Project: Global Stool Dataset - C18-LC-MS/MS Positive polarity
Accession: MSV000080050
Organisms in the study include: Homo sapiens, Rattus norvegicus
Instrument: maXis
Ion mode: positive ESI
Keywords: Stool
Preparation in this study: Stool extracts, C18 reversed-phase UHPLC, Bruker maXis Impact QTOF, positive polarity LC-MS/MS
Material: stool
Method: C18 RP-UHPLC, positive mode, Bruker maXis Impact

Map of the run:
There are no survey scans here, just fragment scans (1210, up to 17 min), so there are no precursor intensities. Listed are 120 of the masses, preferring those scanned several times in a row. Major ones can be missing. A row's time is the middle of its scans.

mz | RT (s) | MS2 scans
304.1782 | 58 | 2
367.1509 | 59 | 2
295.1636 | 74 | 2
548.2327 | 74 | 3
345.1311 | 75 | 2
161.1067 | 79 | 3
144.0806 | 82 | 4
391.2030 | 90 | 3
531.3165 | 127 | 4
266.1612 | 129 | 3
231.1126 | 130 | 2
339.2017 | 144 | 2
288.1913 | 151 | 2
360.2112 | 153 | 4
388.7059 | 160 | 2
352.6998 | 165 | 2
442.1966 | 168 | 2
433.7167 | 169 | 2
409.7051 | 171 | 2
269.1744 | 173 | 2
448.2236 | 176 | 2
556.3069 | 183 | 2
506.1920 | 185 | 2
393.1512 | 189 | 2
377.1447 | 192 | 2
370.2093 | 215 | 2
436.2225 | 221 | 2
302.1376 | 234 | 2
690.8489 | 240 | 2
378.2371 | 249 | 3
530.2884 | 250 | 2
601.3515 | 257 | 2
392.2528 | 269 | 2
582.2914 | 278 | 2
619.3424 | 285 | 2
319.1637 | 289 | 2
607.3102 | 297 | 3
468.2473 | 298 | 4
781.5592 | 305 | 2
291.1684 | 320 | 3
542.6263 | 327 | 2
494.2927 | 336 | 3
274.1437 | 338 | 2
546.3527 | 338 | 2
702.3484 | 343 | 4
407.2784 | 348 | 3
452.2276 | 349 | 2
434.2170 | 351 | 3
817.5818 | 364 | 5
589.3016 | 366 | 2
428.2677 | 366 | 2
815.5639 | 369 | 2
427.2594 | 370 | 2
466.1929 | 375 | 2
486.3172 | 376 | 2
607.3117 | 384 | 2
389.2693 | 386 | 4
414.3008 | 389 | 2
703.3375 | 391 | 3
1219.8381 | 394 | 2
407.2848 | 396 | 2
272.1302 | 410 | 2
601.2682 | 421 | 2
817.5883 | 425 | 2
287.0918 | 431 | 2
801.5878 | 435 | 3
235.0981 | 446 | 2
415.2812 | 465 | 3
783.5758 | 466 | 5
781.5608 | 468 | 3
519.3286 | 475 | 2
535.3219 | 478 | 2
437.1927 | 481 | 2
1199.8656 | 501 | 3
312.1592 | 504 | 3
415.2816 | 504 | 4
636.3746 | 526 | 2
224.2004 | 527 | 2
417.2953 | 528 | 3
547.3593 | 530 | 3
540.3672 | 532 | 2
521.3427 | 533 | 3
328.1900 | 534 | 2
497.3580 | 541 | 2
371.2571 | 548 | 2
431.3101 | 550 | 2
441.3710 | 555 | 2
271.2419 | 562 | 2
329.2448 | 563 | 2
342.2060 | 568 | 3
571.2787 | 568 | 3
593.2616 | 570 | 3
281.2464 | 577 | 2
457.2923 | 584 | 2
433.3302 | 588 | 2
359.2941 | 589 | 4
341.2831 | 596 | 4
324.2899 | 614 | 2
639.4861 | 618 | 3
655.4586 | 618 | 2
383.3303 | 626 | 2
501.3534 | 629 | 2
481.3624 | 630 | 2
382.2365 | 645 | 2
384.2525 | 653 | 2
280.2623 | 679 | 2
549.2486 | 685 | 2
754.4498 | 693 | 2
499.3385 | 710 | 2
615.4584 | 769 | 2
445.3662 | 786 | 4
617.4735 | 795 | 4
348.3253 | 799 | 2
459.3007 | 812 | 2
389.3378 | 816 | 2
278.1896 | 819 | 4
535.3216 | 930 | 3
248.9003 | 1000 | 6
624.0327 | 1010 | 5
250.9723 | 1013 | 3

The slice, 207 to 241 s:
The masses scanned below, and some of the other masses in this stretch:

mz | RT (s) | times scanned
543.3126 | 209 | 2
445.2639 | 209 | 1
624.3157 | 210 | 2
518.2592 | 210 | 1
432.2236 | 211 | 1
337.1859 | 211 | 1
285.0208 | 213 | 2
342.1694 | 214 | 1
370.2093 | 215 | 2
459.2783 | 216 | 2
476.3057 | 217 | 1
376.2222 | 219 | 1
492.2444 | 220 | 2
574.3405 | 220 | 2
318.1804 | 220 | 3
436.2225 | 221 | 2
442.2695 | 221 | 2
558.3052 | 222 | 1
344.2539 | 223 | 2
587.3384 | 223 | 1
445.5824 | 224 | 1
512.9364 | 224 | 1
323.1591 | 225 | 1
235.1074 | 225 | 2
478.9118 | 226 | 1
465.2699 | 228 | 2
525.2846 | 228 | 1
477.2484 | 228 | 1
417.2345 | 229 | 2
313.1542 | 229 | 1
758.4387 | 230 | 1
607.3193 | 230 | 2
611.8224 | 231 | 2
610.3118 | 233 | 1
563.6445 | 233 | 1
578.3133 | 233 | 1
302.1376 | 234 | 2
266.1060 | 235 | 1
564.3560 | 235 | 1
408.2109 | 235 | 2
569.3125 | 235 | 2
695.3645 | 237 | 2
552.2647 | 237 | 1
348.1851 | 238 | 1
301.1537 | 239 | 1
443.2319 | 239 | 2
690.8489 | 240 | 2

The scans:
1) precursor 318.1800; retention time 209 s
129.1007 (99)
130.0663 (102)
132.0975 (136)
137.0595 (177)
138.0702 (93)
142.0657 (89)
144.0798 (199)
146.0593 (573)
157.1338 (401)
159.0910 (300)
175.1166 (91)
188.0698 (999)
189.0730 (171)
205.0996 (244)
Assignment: Ion formula probably C17H24N3O3+. Estimated probability 0.66. Class: Carboxylic acids and derivatives.
Peak formulas, by exact mass: 129.1007 C6H13N2O+ (loss of C11H11NO2); 130.0663 C9H8N+ (loss of C8H16N2O3); 137.0595 C8H9O2+ (loss of C9H15N3O); 142.0657 C10H8N+ (loss of C7H16N2O3); 144.0798 C10H10N+ (loss of C7H14N2O3); 146.0593 C9H8NO+ (loss of C8H16N2O2); 157.1338 C8H17N2O+ (loss of C9H7NO2); 159.0910 C10H11N2+ (loss of C7H13NO3); 188.0698 C11H10NO2+ (loss of C6H14N2O); 205.0996 C16H13+
Ranked candidates for C17H23N3O3 [M+H]+: H-ile-trp-oh, CCC(C)C(N)C(=O)NC(Cc1c[nH]c2ccccc12)C(=O)O: 0.08; 2-(6-aminohexanoylamino)-3-(1H-indol-3-yl)propanoic acid, NCCCCCC(=O)NC(Cc1c[nH]c2ccccc12)C(=O)O (in silico): 0.06; CN(C)CCCC(=O)NC(Cc1c[nH]c2ccccc12)C(=O)O (in silico): 0.03; other: 0.83

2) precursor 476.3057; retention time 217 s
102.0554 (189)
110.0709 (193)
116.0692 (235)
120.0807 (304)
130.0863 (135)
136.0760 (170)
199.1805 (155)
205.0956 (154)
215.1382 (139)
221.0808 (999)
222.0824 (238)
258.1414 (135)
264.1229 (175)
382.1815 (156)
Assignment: Ion formula probably C20H46NO11+. A better scan would help confirm this.

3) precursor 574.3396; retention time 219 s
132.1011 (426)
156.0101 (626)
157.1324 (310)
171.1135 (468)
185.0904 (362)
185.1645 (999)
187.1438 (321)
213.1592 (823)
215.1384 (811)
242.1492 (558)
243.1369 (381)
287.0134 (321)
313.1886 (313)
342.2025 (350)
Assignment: C26H48N5O9+; most likely C26H47N5O9 as [M+H]+. No structure assigned. A better scan would help confirm this. Estimated probability 0.84.
Peak formulas, by exact mass: 132.1011 C6H14NO2+; 157.1324 C8H17N2O+; 171.1135 C8H15N2O2+; 185.0904 C8H13N2O3+; 185.1645 C10H21N2O+; 187.1438 C9H19N2O2+; 213.1592 C11H21N2O2+; 215.1384 C10H19N2O3+; 242.1492 C11H20N3O3+; 243.1369 C16H19O2+; 287.0134 C9H7N2O9+; 342.2025 C16H28N3O5+

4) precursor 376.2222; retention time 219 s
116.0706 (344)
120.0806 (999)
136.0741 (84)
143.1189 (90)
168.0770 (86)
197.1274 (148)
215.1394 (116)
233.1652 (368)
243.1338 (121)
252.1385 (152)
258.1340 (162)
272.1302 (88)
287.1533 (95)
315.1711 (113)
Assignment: Ion formula probably C20H30N3O4+. This spectrum alone may not be enough to confirm it. Estimated probability 0.53.
Peak formulas, by exact mass: 116.0706 C5H10NO2+; 120.0806 C8H10N+; 136.0741 C8H10NO+; 143.1189 C7H15N2O+; 168.0770 C7H10N3O2+; 197.1274 C10H17N2O2+ (loss of C10H13NO2); 215.1394 C10H19N2O3+ (loss of C10H11NO); 233.1652 C14H21N2O+ (loss of C6H9NO3); 243.1338 C11H19N2O4+ (loss of C9H11N); 252.1385 C17H18NO+; 287.1533 C20H19N2+; 315.1711 C18H23N2O3+ (loss of C2H7NO)

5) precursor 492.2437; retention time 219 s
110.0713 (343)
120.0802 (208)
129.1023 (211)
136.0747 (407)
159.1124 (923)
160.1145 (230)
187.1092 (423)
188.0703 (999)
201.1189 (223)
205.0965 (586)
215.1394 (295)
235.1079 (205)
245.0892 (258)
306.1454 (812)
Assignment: C23H34N5O7+; most likely C23H33N5O7 as [M+H]+. No structure assigned. Estimated probability 0.93.
Peak formulas, by exact mass: 110.0713 C5H8N3+; 120.0802 C8H10N+; 129.1023 C6H13N2O+; 136.0747 C8H10NO+; 159.1124 C7H15N2O2+; 188.0703 C11H10NO2+; 205.0965 C11H13N2O2+; 215.1394 C10H19N2O3+; 235.1079 C12H15N2O3+
Ranked candidates for C23H33N5O7 [M+H]+: CC(C)C(NC(=O)C(N)CO)C(=O)NC(C(=O)NC(Cc1c[nH]c2ccccc12)C(=O)O)C(C)O (in silico): 0.21; other: 0.79

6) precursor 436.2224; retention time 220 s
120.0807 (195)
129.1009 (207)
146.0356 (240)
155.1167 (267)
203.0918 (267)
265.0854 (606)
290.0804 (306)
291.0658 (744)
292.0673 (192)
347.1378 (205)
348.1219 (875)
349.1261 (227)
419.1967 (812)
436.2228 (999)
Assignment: C25H30N3O4+; most likely C25H29N3O4 as [M+H]+. No structure assigned. Estimated probability 0.95.
Peak formulas, by exact mass: 120.0807 C8H10N+; 129.1009 C6H13N2O+; 155.1167 C8H15N2O+; 265.0854 C17H13O3+ (loss of C8H17N3O); 290.0804 C18H12NO3+ (loss of C7H18N2O); 291.0658 C18H11O4+ (loss of C7H19N3); 347.1378 C21H19N2O3+ (loss of C4H11NO); 348.1219 C21H18NO4+ (loss of C4H12N2); 419.1967 C25H27N2O4+ (loss of NH3); 436.2228 C25H30N3O4+ (precursor)
Ranked candidates for C25H29N3O4 [M+H]+: Cadabicine, O=C1C=Cc2ccc(O)c(c2)Oc2ccc(cc2)C=CC(=O)NCCCNCCCCN1: 0.28; O=C1C=Cc2ccc(cc2)Oc2cc(ccc2O)C=CC(=O)NCCCNCCCCN1 (in silico): 0.08; other: 0.64

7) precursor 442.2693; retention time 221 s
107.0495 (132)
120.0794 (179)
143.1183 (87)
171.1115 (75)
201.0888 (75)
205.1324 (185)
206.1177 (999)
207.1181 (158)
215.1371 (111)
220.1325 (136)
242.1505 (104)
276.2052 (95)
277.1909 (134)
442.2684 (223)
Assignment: C25H36N3O4+; most likely C25H35N3O4 as [M+H]+. No structure assigned. Estimated probability 0.80. Class: Phenols.
Peak formulas, by exact mass: 107.0495 C7H7O+; 120.0794 C8H10N+; 143.1183 C7H15N2O+; 171.1115 C8H15N2O2+; 205.1324 C12H17N2O+; 206.1177 C12H16NO2+; 215.1371 C10H19N2O3+; 220.1325 C13H18NO2+; 276.2052 C16H26N3O+ (loss of C9H10O3); 277.1909 C16H25N2O2+ (loss of C9H11NO2); 442.2684 C25H36N3O4+ (precursor)
Ranked candidates for C25H35N3O4 [M+H]+: O=C(CCc1ccc(O)cc1)NCCCCNCCCNC(=O)CCc1ccc(O)cc1 (in silico): 0.09; NCCCCN(CCCNC(=O)CCc1ccc(O)cc1)C(=O)CCc1ccc(O)cc1 (in silico): 0.08; other: 0.83

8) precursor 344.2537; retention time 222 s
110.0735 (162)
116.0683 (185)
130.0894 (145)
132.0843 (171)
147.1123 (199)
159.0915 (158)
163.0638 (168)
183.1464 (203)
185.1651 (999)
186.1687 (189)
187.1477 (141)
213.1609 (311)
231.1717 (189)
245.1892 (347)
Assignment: Ion formula probably C17H34N3O4+. A better scan would help confirm this. Much of the strong signal is not assigned to this ion.

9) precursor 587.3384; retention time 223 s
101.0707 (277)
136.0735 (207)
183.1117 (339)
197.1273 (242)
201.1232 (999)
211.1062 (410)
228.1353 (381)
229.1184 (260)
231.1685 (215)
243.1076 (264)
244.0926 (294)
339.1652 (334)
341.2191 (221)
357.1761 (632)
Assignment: C26H47N6O9+; most likely C26H46N6O9 as [M+H]+. No structure assigned. Estimated probability 0.93.
Peak formulas, by exact mass: 101.0707 C4H9N2O+; 183.1117 C9H15N2O2+; 197.1273 C10H17N2O2+; 201.1232 C9H17N2O3+; 211.1062 C10H15N2O3+; 231.1685 C11H23N2O3+; 244.0926 C9H14N3O5+; 357.1761 C15H25N4O6+

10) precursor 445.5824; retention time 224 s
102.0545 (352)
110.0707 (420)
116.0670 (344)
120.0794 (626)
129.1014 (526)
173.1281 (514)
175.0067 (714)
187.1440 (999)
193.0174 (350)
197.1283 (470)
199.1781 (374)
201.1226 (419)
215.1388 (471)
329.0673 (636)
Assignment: Fragments with one fitting formula: 102.0545 C4H8NO2+.

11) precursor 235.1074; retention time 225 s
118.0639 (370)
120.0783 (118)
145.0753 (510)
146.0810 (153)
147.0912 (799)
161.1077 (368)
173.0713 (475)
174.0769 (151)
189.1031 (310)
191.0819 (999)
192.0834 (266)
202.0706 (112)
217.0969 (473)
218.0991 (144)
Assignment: Ion formula C12H15N2O3+; adduct and structure open. Estimated probability 1.00.
Peak formulas, by exact mass: 118.0639 C8H8N+ (loss of C4H7NO3); 145.0753 C9H9N2+ (loss of C3H6O3); 147.0912 C9H11N2+ (loss of C3H4O3); 161.1077 C10H13N2+ (loss of C2H2O3); 173.0713 C10H9N2O+ (loss of C2H6O2); 189.1031 C11H13N2O+ (loss of CH2O2); 191.0819 C10H11N2O2+ (loss of C2H4O); 217.0969 C12H13N2O2+ (loss of H2O)

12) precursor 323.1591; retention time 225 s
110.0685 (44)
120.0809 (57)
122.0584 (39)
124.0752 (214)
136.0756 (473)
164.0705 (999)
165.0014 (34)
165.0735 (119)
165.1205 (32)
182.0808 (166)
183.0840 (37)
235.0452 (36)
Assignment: Ion formula probably C16H23N2O5+. Estimated probability 0.51.
Peak formulas, by exact mass: 120.0809 C8H10N+; 124.0752 C7H10NO+ (loss of C9H13NO4); 136.0756 C8H10NO+ (loss of C8H13NO4); 164.0705 C9H10NO2+ (loss of C7H13NO3); 182.0808 C9H12NO3+ (loss of C7H11NO2)

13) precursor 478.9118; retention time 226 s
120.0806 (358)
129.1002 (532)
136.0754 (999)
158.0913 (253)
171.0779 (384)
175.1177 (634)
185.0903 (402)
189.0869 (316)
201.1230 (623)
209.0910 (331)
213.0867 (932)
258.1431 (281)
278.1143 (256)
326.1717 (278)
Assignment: No annotation.

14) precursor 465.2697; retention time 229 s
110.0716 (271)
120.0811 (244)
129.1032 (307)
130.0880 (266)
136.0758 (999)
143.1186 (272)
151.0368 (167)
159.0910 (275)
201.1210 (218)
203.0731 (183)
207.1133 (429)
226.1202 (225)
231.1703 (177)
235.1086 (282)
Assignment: Fragments with one fitting formula: 129.1032 C6H13N2O+, 120.0811 C8H10N+. Often a marker: 120.0811 (phenylalanine immonium); isomers are possible.

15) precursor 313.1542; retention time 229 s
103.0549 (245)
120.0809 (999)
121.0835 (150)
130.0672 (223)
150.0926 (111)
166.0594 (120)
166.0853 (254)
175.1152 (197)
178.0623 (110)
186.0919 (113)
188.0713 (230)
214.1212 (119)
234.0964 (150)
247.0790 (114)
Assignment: C18H21N2O3+; most likely C18H20N2O3 as [M+H]+. No structure assigned. Estimated probability 0.84.
Peak formulas, by exact mass: 103.0549 C8H7+; 120.0809 C8H10N+ (loss of C10H11NO3); 150.0926 C9H12NO+ (loss of C9H9NO2); 166.0853 C9H12NO2+ (loss of C9H9NO); 186.0919 C12H12NO+ (loss of C6H9NO2); 188.0713 C11H10NO2+ (loss of C7H11NO); 214.1212 C14H16NO+ (loss of C4H5NO2)
Ranked candidates for C18H20N2O3 [M+H]+: Phe-Phe, NC(Cc1ccccc1)C(=O)NC(Cc1ccccc1)C(=O)O: 0.38; Cc1ccc(NC(=O)NC(Cc2ccccc2)C(=O)O)cc1C: 0.10; other: 0.52

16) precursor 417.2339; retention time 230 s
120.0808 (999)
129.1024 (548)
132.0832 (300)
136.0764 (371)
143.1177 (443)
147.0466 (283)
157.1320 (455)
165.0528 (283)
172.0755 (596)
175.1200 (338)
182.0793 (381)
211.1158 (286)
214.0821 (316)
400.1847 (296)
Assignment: Fragments with one fitting formula: 120.0808 C8H10N+. Often a marker: 120.0808 (phenylalanine immonium); isomers are possible.

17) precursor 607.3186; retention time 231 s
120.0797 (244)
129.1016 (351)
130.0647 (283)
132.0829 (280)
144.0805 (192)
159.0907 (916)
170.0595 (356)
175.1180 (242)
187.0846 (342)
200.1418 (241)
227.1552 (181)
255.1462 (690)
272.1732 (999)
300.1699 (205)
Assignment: No confident match or formula.

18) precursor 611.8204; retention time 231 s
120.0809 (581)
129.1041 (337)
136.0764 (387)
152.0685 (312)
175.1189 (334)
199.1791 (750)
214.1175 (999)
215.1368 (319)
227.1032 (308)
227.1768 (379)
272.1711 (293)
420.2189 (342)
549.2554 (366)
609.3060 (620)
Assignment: Fragments with one fitting formula: 120.0809 C8H10N+. Often a marker: 120.0809 (phenylalanine immonium); isomers are possible.

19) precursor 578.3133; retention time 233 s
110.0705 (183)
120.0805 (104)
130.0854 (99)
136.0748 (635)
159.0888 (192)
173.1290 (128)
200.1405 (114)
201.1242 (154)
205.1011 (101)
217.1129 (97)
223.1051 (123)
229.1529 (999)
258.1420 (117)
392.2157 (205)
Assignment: Not annotated.

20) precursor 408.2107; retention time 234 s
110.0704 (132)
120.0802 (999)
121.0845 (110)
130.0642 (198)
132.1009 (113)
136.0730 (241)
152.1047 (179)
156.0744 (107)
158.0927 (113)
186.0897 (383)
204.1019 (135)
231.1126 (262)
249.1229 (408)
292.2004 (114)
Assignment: [M+H]+ of C20H29N3O6; a weak lead is Glu-Leu-Phe, CC(C)CC(NC(=O)C(N)CCC(=O)O)C(=O)NC(Cc1ccccc1)C(=O)O or something close to it. A better scan would help confirm this. Estimated probability 0.52.
Peak formulas, by exact mass: 110.0704 C5H8N3+; 120.0802 C8H10N+; 130.0642 C9H8N+; 132.1009 C6H14NO2+; 158.0927 C6H12N3O2+; 186.0897 C12H12NO+; 204.1019 C12H14NO2+; 231.1126 C13H15N2O2+ (loss of C7H15NO4); 249.1229 C13H17N2O3+ (loss of C7H13NO3); 292.2004 C16H26N3O2+ (loss of C4H4O4)
Ranked candidates for C20H29N3O6 [M+H]+: Glu-Leu-Phe, CC(C)CC(NC(=O)C(N)CCC(=O)O)C(=O)NC(Cc1ccccc1)C(=O)O: 0.22; other: 0.78

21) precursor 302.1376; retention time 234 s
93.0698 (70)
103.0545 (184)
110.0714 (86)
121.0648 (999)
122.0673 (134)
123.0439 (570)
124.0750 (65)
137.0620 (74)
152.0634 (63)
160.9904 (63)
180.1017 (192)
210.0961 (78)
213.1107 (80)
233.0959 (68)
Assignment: C17H20NO4+; most likely C17H19NO4 as [M+H]+. No structure assigned. Estimated probability 0.82.
Peak formulas, by exact mass: 93.0698 C7H9+; 103.0545 C8H7+ (loss of C9H13NO4); 121.0648 C8H9O+ (loss of C9H11NO3); 123.0439 C7H7O2+ (loss of C10H13NO2); 124.0750 C7H10NO+ (loss of C10H10O3); 180.1017 C10H14NO2+ (loss of C7H6O2); 213.1107 C11H17O4+ (loss of C6H3N)
Ranked candidates for C17H19NO4 [M+H]+: Dihydro-N-Caffeoyltyramine, O=C(CCc1ccc(O)c(O)c1)NCCc1ccc(O)cc1: 0.39; O=C(C=CC1C=CC(O)=C(O)C1)NCCc1ccc(O)cc1: 0.04; other: 0.57

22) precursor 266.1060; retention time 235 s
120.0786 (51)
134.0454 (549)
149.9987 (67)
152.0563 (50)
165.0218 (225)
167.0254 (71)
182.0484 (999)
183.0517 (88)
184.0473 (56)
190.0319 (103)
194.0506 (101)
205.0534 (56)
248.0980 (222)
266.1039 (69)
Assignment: Ion formula probably C11H16N5OS+. Estimated probability 0.69.
Peak formulas, by exact mass: 134.0454 C5H4N5+ (loss of C6H12OS); 152.0563 C5H6N5O+ (loss of C6H10S); 165.0218 C6H5N4S+ (loss of C5H11NO); 182.0484 C6H8N5S+ (loss of C5H8O); 205.0534 C9H9N4S+ (loss of C2H7NO); 248.0980 C11H14N5S+ (loss of H2O); 266.1039 C11H16N5OS+ (precursor)
Ranked candidates for C11H15N5OS [M+H]+: CSc1nc(NCC=C(C)CO)c2[nH]cnc2n1: 0.31; other: 0.69

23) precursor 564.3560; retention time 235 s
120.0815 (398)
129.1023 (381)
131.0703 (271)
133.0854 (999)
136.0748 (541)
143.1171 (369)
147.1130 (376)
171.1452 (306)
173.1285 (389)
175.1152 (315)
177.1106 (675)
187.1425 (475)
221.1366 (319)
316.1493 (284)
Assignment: Ion formula C24H54NO13+; adduct and structure open. A better scan would help confirm this. Estimated probability 0.97.
Peak formulas, by exact mass: 131.0703 C6H11O3+; 133.0854 C6H13O3+; 177.1106 C8H17O4+; 221.1366 C10H21O5+

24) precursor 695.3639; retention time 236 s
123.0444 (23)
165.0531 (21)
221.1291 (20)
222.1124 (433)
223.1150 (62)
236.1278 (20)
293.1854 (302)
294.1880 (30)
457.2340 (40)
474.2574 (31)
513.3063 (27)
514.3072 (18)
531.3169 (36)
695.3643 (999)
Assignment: C37H51N4O9+; most likely C37H50N4O9 as [M+H]+. No structure assigned. Estimated probability 0.97.
Peak formulas, by exact mass: 123.0444 C7H7O2+; 165.0531 C9H9O3+; 221.1291 C12H17N2O2+; 222.1124 C12H16NO3+; 236.1278 C13H18NO3+; 293.1854 C16H25N2O3+; 695.3643 C37H51N4O9+ (precursor)
Ranked candidates for C37H50N4O9 [M+H]+: NCCCN(CCCCN(CCCNC(=O)CCc1ccc(O)c(O)c1)C(=O)CCc1ccc(O)c(O)c1)C(=O)CCc1ccc(O)c(O)c1: 0.19; O=C(CCc1ccc(O)c(O)c1)NCCCNCCCCN(CCCNC(=O)CCc1ccc(O)c(O)c1)C(=O)CCc1ccc(O)c(O)c1 (in silico): 0.19; other: 0.62

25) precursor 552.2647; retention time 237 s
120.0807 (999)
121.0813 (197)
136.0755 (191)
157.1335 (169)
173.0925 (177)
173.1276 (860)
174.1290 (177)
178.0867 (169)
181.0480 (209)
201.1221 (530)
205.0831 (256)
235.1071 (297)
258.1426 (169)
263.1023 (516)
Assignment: Fragments with one fitting formula: 120.0807 C8H10N+. Often a marker: 120.0807 (phenylalanine immonium); isomers are possible.

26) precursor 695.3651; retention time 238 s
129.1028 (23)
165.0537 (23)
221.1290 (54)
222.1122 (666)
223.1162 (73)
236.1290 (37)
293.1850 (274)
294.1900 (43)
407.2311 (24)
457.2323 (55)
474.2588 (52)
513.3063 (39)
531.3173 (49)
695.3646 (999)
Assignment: C37H51N4O9+; most likely C37H50N4O9 as [M+H]+. No structure assigned. Estimated probability 0.96. Class: Phenols.
Peak formulas, by exact mass: 221.1290 C12H17N2O2+; 222.1122 C12H16NO3+; 236.1290 C13H18NO3+; 293.1850 C16H25N2O3+; 695.3646 C37H51N4O9+ (precursor)
Ranked candidates for C37H50N4O9 [M+H]+: NCCCN(CCCCN(CCCNC(=O)CCc1ccc(O)c(O)c1)C(=O)CCc1ccc(O)c(O)c1)C(=O)CCc1ccc(O)c(O)c1: 0.19; O=C(CCc1ccc(O)c(O)c1)NCCCNCCCCN(CCCNC(=O)CCc1ccc(O)c(O)c1)C(=O)CCc1ccc(O)c(O)c1 (in silico): 0.19; other: 0.62

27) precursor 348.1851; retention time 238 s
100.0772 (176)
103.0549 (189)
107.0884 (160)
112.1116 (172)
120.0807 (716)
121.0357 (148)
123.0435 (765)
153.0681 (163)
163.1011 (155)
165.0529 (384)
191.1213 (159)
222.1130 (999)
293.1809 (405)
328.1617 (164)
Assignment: Fragments with one fitting formula: 120.0807 C8H10N+, 112.1116 C7H14N+. Often a marker: 120.0807 (phenylalanine immonium); isomers are possible.

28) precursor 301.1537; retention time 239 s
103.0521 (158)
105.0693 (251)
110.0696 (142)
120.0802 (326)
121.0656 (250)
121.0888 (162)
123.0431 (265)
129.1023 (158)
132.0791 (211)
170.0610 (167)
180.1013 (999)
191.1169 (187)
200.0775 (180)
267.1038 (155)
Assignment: C17H21N2O3+; most likely C17H20N2O3 as [M+H]+. No structure assigned. A better scan would help confirm this. Estimated probability 0.72.
Peak formulas, by exact mass: 105.0693 C8H9+ (loss of C9H12N2O3); 120.0802 C8H10N+ (loss of C9H11NO3); 121.0656 C8H9O+ (loss of C9H12N2O2); 123.0431 C7H7O2+ (loss of C10H14N2O); 129.1023 C6H13N2O+ (loss of C11H8O2); 132.0791 C9H10N+ (loss of C8H11NO3); 170.0610 C11H8NO+ (loss of C6H13NO2); 180.1013 C10H14NO2+ (loss of C7H7NO); 191.1169 C11H15N2O+ (loss of C6H6O2)

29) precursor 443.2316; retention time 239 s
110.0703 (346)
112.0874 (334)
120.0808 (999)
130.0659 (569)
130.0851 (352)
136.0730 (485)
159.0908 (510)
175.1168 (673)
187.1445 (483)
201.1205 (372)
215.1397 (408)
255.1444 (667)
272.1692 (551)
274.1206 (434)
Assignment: Fragments with one fitting formula: 120.0808 C8H10N+. Often a marker: 120.0808 (phenylalanine immonium); isomers are possible.

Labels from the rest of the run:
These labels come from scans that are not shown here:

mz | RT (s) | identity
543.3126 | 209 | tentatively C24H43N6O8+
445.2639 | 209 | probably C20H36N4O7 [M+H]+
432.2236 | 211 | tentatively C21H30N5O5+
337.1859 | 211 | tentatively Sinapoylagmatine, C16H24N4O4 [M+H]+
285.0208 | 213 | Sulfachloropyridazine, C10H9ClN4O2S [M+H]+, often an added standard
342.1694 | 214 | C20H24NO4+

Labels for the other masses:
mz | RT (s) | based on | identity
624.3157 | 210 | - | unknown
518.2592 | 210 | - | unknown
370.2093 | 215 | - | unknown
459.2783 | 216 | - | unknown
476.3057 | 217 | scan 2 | tentatively C20H46NO11+
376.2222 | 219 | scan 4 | tentatively C20H30N3O4+
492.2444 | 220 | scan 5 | probably C23H33N5O7 [M+H]+
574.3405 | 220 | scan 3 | probably C26H47N5O9 [M+H]+
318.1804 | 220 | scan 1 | tentatively C17H24N3O3+
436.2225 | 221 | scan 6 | probably C25H29N3O4 [M+H]+
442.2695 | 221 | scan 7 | probably C25H35N3O4 [M+H]+
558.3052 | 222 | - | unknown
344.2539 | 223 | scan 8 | tentatively C17H34N3O4+ (the spectrum may be mixed)
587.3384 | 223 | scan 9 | probably C26H46N6O9 [M+H]+
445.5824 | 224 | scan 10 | unknown
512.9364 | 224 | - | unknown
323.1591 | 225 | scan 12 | tentatively C16H23N2O5+
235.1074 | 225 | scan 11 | C12H15N2O3+
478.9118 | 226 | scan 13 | unknown
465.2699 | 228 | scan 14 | unknown
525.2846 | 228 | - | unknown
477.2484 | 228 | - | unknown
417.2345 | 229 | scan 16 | unknown
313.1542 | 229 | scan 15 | probably C18H20N2O3 [M+H]+
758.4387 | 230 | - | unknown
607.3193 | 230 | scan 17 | unknown
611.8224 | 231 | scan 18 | unknown
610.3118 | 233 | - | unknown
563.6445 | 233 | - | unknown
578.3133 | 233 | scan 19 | unknown
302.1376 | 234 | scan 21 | probably C17H19NO4 [M+H]+
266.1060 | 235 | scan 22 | tentatively C11H16N5OS+
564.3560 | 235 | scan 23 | probably C24H54NO13+
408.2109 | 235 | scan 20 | tentatively Glu-Leu-Phe or an isomer, C20H29N3O6 [M+H]+
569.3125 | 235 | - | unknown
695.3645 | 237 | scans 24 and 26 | probably C37H50N4O9 [M+H]+
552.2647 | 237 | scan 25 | unknown
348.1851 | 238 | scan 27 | unknown
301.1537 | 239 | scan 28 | probably C17H20N2O3 [M+H]+
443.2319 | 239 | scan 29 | unknown
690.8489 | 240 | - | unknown